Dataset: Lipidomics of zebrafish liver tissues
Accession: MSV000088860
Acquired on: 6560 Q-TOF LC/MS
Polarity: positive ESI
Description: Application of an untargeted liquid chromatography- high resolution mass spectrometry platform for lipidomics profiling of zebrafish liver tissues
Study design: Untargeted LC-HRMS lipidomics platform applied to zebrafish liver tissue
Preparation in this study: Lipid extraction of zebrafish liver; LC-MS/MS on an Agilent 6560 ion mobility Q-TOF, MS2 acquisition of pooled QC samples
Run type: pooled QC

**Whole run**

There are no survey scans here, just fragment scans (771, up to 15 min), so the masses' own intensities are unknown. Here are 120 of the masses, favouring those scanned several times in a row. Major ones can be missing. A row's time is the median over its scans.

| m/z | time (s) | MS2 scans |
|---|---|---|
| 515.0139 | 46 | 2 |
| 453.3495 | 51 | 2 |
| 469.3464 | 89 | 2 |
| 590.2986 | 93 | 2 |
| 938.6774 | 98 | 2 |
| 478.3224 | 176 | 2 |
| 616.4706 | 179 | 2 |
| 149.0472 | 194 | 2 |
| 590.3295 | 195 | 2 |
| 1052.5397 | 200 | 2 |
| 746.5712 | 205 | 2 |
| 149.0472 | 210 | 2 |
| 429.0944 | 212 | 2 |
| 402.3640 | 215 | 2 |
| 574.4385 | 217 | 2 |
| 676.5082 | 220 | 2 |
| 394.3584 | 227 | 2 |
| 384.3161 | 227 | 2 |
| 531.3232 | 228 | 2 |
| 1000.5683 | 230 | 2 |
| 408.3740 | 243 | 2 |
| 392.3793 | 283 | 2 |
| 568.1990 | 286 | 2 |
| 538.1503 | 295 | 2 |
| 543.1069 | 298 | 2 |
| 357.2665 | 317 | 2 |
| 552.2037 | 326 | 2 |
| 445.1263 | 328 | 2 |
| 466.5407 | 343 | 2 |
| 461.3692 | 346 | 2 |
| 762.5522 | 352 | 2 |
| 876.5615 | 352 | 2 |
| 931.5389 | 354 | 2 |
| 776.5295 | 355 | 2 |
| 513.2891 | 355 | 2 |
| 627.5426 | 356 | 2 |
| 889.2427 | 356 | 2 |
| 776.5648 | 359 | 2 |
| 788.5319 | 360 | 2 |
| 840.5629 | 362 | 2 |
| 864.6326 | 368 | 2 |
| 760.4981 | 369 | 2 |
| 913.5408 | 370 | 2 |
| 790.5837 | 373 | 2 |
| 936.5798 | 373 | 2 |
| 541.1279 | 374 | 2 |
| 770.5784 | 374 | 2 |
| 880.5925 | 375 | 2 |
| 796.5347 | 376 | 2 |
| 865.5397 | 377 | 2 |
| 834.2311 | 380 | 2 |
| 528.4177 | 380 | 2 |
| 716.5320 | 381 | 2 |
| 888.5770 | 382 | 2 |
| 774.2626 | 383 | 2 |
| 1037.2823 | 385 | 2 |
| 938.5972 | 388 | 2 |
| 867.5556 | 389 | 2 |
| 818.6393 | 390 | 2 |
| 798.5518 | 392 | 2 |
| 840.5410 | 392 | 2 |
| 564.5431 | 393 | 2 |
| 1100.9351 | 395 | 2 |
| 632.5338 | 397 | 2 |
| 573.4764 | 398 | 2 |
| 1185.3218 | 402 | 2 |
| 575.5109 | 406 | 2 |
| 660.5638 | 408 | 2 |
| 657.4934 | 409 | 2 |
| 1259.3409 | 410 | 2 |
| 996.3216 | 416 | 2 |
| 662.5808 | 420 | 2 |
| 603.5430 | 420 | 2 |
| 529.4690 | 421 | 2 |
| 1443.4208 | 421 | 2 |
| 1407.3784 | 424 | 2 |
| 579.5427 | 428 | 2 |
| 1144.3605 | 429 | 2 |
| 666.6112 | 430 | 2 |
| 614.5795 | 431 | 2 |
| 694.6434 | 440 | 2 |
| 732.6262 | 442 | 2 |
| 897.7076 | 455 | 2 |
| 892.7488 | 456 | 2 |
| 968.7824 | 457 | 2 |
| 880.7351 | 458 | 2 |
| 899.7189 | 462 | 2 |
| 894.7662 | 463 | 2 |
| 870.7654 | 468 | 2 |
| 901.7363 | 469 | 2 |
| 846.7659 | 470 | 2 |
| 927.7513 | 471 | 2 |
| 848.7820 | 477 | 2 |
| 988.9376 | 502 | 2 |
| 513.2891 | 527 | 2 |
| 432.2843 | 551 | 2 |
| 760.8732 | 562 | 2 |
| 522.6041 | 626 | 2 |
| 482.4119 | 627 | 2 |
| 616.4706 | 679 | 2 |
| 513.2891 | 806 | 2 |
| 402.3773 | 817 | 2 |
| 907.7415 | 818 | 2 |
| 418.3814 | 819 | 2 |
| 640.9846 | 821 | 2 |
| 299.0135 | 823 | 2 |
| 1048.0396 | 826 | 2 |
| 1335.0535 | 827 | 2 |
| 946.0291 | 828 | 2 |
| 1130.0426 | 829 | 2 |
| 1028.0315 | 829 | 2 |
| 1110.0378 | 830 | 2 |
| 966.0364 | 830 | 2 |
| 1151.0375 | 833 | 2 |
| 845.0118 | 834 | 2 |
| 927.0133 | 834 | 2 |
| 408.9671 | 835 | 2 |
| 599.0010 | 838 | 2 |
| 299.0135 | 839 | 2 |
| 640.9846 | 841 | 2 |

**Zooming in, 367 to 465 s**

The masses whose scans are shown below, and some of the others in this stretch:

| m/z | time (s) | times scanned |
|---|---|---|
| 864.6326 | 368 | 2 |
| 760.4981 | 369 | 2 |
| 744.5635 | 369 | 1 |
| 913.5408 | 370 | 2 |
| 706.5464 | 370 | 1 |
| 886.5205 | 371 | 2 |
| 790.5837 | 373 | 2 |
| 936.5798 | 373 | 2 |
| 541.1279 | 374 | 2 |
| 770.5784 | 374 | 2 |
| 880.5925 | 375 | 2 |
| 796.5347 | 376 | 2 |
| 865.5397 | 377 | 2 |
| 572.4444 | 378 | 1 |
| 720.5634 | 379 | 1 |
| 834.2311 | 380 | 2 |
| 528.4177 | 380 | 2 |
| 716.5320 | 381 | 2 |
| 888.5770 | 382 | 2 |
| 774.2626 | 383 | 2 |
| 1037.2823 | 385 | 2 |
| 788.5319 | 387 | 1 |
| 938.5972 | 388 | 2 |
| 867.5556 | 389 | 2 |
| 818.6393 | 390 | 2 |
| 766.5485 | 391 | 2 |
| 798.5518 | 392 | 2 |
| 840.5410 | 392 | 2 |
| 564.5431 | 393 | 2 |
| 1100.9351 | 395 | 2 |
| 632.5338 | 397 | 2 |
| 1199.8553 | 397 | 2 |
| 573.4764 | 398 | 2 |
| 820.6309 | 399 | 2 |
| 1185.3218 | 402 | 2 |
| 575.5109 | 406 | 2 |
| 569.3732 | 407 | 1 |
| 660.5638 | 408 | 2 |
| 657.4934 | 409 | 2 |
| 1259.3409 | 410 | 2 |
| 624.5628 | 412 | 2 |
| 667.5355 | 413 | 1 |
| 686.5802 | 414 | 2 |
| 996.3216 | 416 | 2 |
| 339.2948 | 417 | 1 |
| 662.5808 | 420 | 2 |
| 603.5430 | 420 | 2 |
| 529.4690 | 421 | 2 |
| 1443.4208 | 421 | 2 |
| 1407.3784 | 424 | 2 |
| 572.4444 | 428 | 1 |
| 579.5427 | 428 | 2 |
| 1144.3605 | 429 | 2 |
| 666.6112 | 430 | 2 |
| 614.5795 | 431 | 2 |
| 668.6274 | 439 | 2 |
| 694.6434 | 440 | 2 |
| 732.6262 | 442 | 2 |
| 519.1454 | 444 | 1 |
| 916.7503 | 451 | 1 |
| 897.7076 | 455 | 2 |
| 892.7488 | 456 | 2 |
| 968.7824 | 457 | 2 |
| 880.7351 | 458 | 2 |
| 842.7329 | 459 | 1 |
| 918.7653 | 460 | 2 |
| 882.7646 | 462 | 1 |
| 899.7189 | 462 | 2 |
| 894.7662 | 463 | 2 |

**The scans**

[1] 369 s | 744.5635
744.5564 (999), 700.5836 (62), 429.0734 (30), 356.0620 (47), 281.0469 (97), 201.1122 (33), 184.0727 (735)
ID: Tentative composition C41H79NO8P+. Confidence 0.82. Likely class: Glycerophospholipids. This scan alone may not settle the call.
Peak formulas, by exact mass:
184.0727 C5H15NO4P+
201.1122 C10H17O4+
744.5564 C41H79NO8P+ precursor

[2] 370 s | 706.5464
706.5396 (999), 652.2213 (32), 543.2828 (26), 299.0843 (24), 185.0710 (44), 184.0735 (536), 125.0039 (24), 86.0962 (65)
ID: [M+H]+ of PC 30:0, C38H76NO8P (rule-based lipid annotation). Sum composition; the individual chains are not resolved.
Peak formulas, by exact mass:
86.0962 C5H12N+
184.0735 C5H15NO4P+
706.5396 C38H77NO8P+ precursor

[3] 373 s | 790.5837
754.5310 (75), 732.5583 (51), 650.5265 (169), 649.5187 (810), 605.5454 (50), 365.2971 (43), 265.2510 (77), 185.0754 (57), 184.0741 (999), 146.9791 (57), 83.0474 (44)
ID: Probably PC O-38:7, C46H80NO7P, as [M+H]+. Confidence 0.73.
Peak formulas, by exact mass:
184.0741 C5H15NO4P+
265.2510 C18H33O+
650.5265 C39H73NO4P+

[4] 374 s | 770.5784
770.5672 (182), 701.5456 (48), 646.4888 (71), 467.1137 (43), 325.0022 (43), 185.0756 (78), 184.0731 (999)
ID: Tentative composition C43H81NO8P+. Confidence 0.85. Likely class: Glycerophospholipids.
Peak formulas, by exact mass:
184.0731 C5H15NO4P+
701.5456 C40H78O7P+ (loss of C3H3NO)
770.5672 C43H81NO8P+ precursor

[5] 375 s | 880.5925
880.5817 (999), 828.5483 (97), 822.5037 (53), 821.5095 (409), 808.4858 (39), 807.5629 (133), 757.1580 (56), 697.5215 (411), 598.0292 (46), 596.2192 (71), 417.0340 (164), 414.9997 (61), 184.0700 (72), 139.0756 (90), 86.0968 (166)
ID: Likely formula C50H84NO8P ([M+Na]+, ion C50H84NNaO8P+). Confidence 0.72. Likely class: Glycerophospholipids. This scan alone may not settle the call.
Peak formulas, by exact mass:
86.0968 C5H12N+
139.0756 C8H11O2+
697.5215 C47H69O4+
808.4858 C45H72NNaO8P+ (loss of C5H12)
821.5095 C47H75NaO8P+ (loss of C3H9N)
822.5037 C46H74NNaO8P+ (loss of C4H10)
880.5817 C50H84NNaO8P+ precursor

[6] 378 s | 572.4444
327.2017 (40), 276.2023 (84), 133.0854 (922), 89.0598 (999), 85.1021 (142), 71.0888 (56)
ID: [M+NH4]+ of C28H58O10; a weak lead is CCCCCCCCCCOCCOCCOCCOCCOCCOCCOCCOCCOCCO or something close to it. Confidence 0.52. Likely class: Organooxygen compounds.
Peak formulas, by exact mass:
85.1021 C6H13+
89.0598 C4H9O2+
133.0854 C6H13O3+
327.2017 C14H31O8+
Structure candidates for C28H58O10 [M+NH4]+, most likely first:
CCCCCCCCCCOCCOCCOCCOCCOCCOCCOCCOCCOCCO: 0.31
CC(C)CCCCCCCOCCOCCOCCOCCOCCOCCOCCOCCOCCO: 0.04
not listed: 0.65

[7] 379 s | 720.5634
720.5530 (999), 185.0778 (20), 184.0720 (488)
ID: PC 31:0, C39H78NO8P, [M+H]+; phosphatidylcholine by its class-specific fragments. Only the total of carbons and double bonds is known.
Peak formulas, by exact mass:
184.0720 C5H15NO4P+
720.5530 C39H79NO8P+ precursor

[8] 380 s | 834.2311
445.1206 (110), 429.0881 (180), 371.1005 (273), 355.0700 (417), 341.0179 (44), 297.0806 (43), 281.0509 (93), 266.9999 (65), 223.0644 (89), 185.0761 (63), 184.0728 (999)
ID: Likely siloxane background ion. Confidence 0.95.

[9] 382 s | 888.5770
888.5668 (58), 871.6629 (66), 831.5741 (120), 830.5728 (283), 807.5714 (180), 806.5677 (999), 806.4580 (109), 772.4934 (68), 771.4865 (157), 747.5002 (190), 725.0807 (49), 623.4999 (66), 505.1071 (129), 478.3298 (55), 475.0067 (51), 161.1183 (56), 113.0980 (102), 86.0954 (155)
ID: Tentative composition C48H84NNaO10P+. Another ion of the same compound would help confirm this. Confidence 0.62.
Peak formulas, by exact mass:
86.0954 C5H12N+
888.5668 C48H84NNaO10P+ precursor

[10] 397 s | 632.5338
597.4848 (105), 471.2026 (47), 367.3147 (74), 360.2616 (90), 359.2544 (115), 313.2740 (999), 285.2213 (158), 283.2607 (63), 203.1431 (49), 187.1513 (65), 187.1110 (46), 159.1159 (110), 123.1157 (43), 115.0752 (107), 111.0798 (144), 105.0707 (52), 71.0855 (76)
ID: Tentative composition C39H70NO5+.
Peak formulas, by exact mass:
71.0855 C5H11+
105.0707 C8H9+
111.0798 C7H11O+
115.0752 C6H11O2+
123.1157 C9H15+
159.1159 C12H15+
187.1110 C13H15O+
203.1431 C14H19O+
285.2213 C20H29O+
313.2740 C19H37O3+
597.4848 C39H65O4+ (loss of H2O + NH3)

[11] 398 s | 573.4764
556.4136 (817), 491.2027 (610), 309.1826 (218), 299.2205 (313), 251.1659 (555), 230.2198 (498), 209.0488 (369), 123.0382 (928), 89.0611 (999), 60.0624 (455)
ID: Tentative composition C33H65O7+. This scan alone may not settle the call.

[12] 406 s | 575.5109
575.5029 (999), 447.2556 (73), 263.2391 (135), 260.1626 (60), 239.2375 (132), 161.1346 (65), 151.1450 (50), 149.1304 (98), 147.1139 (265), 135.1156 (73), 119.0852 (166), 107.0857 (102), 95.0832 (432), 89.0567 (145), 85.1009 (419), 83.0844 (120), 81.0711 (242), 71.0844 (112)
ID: Tentative composition C37H67O4+. This scan alone may not settle the call.

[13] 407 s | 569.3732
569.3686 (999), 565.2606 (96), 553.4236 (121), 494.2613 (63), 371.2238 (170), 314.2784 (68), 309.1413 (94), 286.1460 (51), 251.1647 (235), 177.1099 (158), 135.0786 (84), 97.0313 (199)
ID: Tentative composition C30H58NaO4S2+. Another ion of the same compound would help confirm this.

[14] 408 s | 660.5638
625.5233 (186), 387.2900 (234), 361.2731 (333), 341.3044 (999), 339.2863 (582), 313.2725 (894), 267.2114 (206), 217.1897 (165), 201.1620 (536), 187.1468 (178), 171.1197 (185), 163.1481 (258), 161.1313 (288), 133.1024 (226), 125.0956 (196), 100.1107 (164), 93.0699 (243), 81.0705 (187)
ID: Tentative composition C41H74NO5+. Confidence 0.89. Likely class: Glycerolipids.
Peak formulas, by exact mass:
81.0705 C6H9+
93.0699 C7H9+
125.0956 C8H13O+
161.1313 C12H17+
163.1481 C12H19+
187.1468 C14H19+
267.2114 C20H27+
313.2725 C19H37O3+
341.3044 C21H41O3+
361.2731 C23H37O3+
387.2900 C25H39O3+

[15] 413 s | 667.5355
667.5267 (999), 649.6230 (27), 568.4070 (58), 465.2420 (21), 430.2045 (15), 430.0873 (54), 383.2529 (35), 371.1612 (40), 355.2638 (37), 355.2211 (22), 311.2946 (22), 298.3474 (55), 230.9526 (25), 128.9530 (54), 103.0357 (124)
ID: Tentative composition C41H72NaO5+. Another ion of the same compound would help confirm this.

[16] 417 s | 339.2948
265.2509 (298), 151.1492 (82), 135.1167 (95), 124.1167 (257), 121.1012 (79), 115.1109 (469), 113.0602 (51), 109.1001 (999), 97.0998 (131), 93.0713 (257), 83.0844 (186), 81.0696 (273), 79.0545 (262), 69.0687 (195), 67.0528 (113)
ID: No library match. Formula: undetermined. By mass alone: 135.1167 C10H15+, 121.1012 C9H13+, 113.0602 C6H9O2+, 83.0844 C6H11+, 81.0696 C6H9+, 79.0545 C6H7+, 69.0687 C5H9+.

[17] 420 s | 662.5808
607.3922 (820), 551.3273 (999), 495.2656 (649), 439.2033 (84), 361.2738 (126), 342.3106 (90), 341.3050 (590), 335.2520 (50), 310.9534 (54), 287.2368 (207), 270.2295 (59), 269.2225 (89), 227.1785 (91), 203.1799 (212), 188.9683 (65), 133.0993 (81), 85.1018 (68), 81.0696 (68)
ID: Ion formula C41H76NO5+; adduct and structure open. Much of the strong signal is not assigned to this ion.

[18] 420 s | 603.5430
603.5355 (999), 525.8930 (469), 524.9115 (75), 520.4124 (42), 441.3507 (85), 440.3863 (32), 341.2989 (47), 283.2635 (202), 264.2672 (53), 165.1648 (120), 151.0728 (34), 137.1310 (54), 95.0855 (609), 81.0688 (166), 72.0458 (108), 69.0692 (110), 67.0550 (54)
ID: Tentative composition C39H71O4+.
Peak formulas, by exact mass:
67.0550 C5H7+
69.0692 C5H9+
81.0688 C6H9+
95.0855 C7H11+
283.2635 C18H35O2+
603.5355 C39H71O4+ precursor

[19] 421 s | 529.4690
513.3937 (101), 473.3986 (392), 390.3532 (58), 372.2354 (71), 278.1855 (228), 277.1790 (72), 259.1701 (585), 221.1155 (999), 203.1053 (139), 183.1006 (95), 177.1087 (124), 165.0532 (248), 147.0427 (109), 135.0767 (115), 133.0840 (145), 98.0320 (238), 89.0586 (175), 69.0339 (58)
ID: [M+H]+ of C35H60O3; a weak lead is CCCCCCCCCCCCCCCCCCOC(=O)C=Cc1cc(C(C)(C)C)c(O)c(C(C)(C)C)c1 or something close to it. Confidence 0.63.
Peak formulas, by exact mass:
69.0339 C4H5O+
183.1006 C10H15O3+
203.1053 C13H15O2+
221.1155 C13H17O3+
259.1701 C17H23O2+
277.1790 C17H25O3+
278.1855 C17H26O3+•
473.3986 C31H53O3+ (loss of C4H8)

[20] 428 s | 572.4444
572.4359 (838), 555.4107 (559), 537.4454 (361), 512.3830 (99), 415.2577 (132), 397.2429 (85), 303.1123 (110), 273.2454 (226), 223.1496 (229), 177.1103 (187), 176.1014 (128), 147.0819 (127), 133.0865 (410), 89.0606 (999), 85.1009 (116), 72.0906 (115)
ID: Tentative composition C28H62NO10+. This scan alone may not settle the call. Confidence 0.60.
Peak formulas, by exact mass:
85.1009 C6H13+
89.0606 C4H9O2+
133.0865 C6H13O3+
273.2454 C19H31N+•
555.4107 C28H59O10+ (loss of NH3)
572.4359 C28H62NO10+ precursor

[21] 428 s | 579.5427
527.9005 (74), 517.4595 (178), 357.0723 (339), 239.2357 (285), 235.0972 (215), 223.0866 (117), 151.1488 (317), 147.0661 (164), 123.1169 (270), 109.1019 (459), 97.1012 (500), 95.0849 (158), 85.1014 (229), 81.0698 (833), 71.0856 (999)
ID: Tentative composition C37H71O4+. This scan alone may not settle the call. Confidence 0.63.
Peak formulas, by exact mass:
71.0856 C5H11+
81.0698 C6H9+
85.1014 C6H13+
95.0849 C7H11+
97.1012 C7H13+
109.1019 C8H13+
123.1169 C9H15+
147.0661 C6H11O4+
151.1488 C11H19+
239.2357 C16H31O+
517.4595 C34H61O3+

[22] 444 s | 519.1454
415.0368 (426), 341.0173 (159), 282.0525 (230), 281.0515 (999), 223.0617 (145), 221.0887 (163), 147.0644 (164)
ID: Likely siloxane background ion. Confidence 0.95.

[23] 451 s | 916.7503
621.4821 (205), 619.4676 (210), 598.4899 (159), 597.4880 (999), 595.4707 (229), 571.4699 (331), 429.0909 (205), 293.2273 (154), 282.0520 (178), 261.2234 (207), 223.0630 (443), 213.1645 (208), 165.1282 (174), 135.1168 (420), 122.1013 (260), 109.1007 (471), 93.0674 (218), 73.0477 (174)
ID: Tentative composition C59H98NO6+. Confidence 0.74. Likely class: Glycerolipids.
Peak formulas, by exact mass:
109.1007 C8H13+
135.1168 C10H15+
165.1282 C11H17O+
213.1645 C16H21+
223.0630 C14H9NO2+•
282.0520 C16H10O5+•
293.2273 C22H29+
571.4699 C37H63O4+
595.4707 C39H63O4+
597.4880 C39H65O4+
619.4676 C41H63O4+

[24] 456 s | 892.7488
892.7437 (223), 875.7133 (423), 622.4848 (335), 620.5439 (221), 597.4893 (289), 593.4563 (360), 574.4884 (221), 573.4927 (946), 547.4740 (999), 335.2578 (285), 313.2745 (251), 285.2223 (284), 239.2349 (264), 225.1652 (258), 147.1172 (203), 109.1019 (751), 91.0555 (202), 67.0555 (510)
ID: Ion formula C57H98NO6+; adduct and structure open. Confidence 0.91. Likely class: Glycerolipids.
Peak formulas, by exact mass:
109.1019 C8H13+
147.1172 C11H15+
285.2223 C20H29O+
313.2745 C19H37O3+
335.2578 C21H35O3+
593.4563 C39H61O4+
597.4893 C39H65O4+
622.4848 C40H64NO4+
875.7133 C57H95O6+ (loss of NH3)
892.7437 C57H98NO6+ precursor

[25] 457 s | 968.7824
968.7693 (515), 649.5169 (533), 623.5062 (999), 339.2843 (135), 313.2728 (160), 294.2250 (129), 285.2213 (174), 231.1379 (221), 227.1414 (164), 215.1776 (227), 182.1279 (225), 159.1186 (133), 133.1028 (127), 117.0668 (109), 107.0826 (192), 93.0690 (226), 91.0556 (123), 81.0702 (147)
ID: Tentative composition C63H102NO6+. Confidence 0.58.
Peak formulas, by exact mass:
81.0702 C6H9+
93.0690 C7H9+
227.1414 C16H19O+
231.1379 C15H19O2+
285.2213 C20H29O+
313.2728 C19H37O3+
649.5169 C43H69O4+
968.7693 C63H102NO6+ precursor

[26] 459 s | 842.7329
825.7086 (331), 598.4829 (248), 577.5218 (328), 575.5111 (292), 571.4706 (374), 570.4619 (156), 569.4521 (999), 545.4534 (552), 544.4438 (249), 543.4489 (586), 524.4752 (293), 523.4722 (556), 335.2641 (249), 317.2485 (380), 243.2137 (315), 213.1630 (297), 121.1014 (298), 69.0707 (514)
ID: Ion formula C53H96NO6+; adduct and structure open. Confidence 1.00. Likely class: Glycerolipids.
Peak formulas, by exact mass:
69.0707 C5H9+
121.1014 C9H13+
213.1630 C16H21+
317.2485 C21H33O2+
523.4722 C33H63O4+
545.4534 C35H61O4+
569.4521 C37H61O4+
570.4619 C37H62O4+•
571.4706 C37H63O4+
598.4829 C38H64NO4+

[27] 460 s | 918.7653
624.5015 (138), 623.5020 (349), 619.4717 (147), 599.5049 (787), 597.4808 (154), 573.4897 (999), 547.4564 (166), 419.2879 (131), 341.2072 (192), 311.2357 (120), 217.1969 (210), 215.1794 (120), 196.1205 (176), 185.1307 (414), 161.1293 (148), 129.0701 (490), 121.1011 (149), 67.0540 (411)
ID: Tentative composition C59H100NO6+. Confidence 0.83.
Peak formulas, by exact mass:
67.0540 C5H7+
121.1011 C9H13+
129.0701 C10H9+
215.1794 C16H23+
311.2357 C22H31O+
547.4564 C34H61NO4+•
599.5049 C39H67O4+
619.4717 C41H63O4+
623.5020 C41H67O4+
624.5015 C40H66NO4+

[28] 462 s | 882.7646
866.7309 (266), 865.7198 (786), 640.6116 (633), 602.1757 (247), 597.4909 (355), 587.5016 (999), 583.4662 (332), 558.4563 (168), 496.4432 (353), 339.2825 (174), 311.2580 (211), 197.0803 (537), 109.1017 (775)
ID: Likely formula C56H96O6 ([M+NH4]+, ion C56H100NO6+). Confidence 1.00. Likely class: Glycerolipids.
Peak formulas, by exact mass:
109.1017 C8H13+
197.0803 C10H13O4+
311.2580 C19H35O3+
587.5016 C38H67O4+
597.4909 C39H65O4+
640.6116 C44H80O2+•
866.7309 C56H98O6+•

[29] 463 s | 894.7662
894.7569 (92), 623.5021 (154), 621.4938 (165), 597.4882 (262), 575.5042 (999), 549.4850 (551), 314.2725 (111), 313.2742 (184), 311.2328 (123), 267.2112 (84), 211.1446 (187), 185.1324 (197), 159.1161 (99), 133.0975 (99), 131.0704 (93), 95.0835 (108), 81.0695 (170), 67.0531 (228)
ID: Likely formula C57H96O6 ([M+NH4]+, ion C57H100NO6+). Confidence 0.85. Likely class: Glycerolipids.
Peak formulas, by exact mass:
67.0531 C5H7+
81.0695 C6H9+
131.0704 C6H11O3+
159.1161 C12H15+
185.1324 C14H17+
267.2112 C20H27+
313.2742 C19H37O3+
549.4850 C35H65O4+
575.5042 C37H67O4+
597.4882 C39H65O4+
621.4938 C37H67NO6+•
623.5021 C41H67O4+
894.7569 C57H100NO6+ precursor

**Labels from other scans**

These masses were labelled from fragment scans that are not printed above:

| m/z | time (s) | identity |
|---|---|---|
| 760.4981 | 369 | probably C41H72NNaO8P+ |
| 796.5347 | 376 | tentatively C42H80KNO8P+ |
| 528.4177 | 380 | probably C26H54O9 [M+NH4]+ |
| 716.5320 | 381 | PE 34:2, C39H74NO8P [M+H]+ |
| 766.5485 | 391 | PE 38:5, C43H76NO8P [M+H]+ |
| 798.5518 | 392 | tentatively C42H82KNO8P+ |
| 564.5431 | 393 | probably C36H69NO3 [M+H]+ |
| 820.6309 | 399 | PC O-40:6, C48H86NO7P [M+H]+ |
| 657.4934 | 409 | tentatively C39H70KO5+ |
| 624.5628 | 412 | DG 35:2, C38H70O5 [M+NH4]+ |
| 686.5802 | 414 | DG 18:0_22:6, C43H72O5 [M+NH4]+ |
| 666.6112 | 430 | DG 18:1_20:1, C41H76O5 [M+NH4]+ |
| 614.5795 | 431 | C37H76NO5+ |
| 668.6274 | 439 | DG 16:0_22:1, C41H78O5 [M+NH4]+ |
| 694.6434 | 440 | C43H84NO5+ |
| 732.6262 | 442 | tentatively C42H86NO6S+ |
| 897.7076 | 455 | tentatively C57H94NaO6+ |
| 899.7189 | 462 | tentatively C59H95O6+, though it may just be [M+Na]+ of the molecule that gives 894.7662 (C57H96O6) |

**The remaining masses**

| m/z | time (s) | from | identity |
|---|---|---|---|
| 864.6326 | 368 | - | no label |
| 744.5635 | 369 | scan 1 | tentatively C41H79NO8P+ |
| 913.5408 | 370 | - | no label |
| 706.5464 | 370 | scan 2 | PC 30:0, C38H76NO8P [M+H]+ |
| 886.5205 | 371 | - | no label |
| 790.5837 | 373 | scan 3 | likely PC O-38:7, C46H80NO7P [M+H]+ |
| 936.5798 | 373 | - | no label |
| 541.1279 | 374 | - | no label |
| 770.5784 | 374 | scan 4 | tentatively C43H81NO8P+ |
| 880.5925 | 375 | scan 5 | probably C50H84NO8P [M+Na]+ |
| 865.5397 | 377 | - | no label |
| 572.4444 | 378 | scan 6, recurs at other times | tentatively CCCCCCCCCCOCCOCCOCCOCCOCCOCCOCCOCCOCCO or an isomer, C28H58O10 [M+NH4]+, usually a lab contaminant (perhaps background, or a peak's tail) |
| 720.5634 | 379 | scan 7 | PC 31:0, C39H78NO8P [M+H]+ |
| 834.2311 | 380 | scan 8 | probably a siloxane background ion |
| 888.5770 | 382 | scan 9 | tentatively C48H84NNaO10P+ |
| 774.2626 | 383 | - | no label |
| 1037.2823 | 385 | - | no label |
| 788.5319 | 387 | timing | probably [M+Na]+ of the molecule that gives 766.5485 (PE 38:5) |
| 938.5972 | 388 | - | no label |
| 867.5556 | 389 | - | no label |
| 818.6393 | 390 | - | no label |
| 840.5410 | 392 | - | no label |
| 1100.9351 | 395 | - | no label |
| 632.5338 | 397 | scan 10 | tentatively C39H70NO5+ |
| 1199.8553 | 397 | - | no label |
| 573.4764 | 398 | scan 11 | tentatively C33H65O7+ |
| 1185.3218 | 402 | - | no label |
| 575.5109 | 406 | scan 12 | tentatively C37H67O4+ |
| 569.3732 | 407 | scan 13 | tentatively C30H58NaO4S2+ |
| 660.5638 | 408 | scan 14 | tentatively C41H74NO5+ |
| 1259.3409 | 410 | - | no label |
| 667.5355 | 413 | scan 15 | tentatively C41H72NaO5+ |
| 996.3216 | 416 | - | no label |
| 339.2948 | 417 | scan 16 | no label |
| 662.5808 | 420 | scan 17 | probably C41H76NO5+ (the spectrum may be mixed) |
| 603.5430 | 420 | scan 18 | tentatively C39H71O4+ |
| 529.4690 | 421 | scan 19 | tentatively CCCCCCCCCCCCCCCCCCOC(=O)C=Cc1cc(C(C)(C)C)c(O)c(C(C)(C)C)c1 or an isomer, C35H60O3 [M+H]+, usually a lab contaminant |
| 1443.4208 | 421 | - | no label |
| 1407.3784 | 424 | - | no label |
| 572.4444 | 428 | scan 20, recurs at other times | tentatively C28H62NO10+ (perhaps background, or a peak's tail) |
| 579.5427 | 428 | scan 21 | tentatively C37H71O4+ |
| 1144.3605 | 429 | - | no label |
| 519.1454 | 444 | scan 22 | probably a siloxane background ion |
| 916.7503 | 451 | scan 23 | tentatively C59H98NO6+ |
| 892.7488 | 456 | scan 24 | C57H98NO6+ |
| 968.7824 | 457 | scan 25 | tentatively C63H102NO6+ |
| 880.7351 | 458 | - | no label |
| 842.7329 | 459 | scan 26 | C53H96NO6+ |
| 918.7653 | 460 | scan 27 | tentatively C59H100NO6+ |
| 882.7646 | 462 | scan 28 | probably C56H96O6 [M+NH4]+ |
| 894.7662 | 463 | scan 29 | probably C57H96O6 [M+NH4]+ |

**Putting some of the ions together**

- At 391 s, 2 masses probably come from one molecule, PE 38:5 (C43H76NO8P): 766.5485 [M+H]+ and 788.5319 [M+Na]+.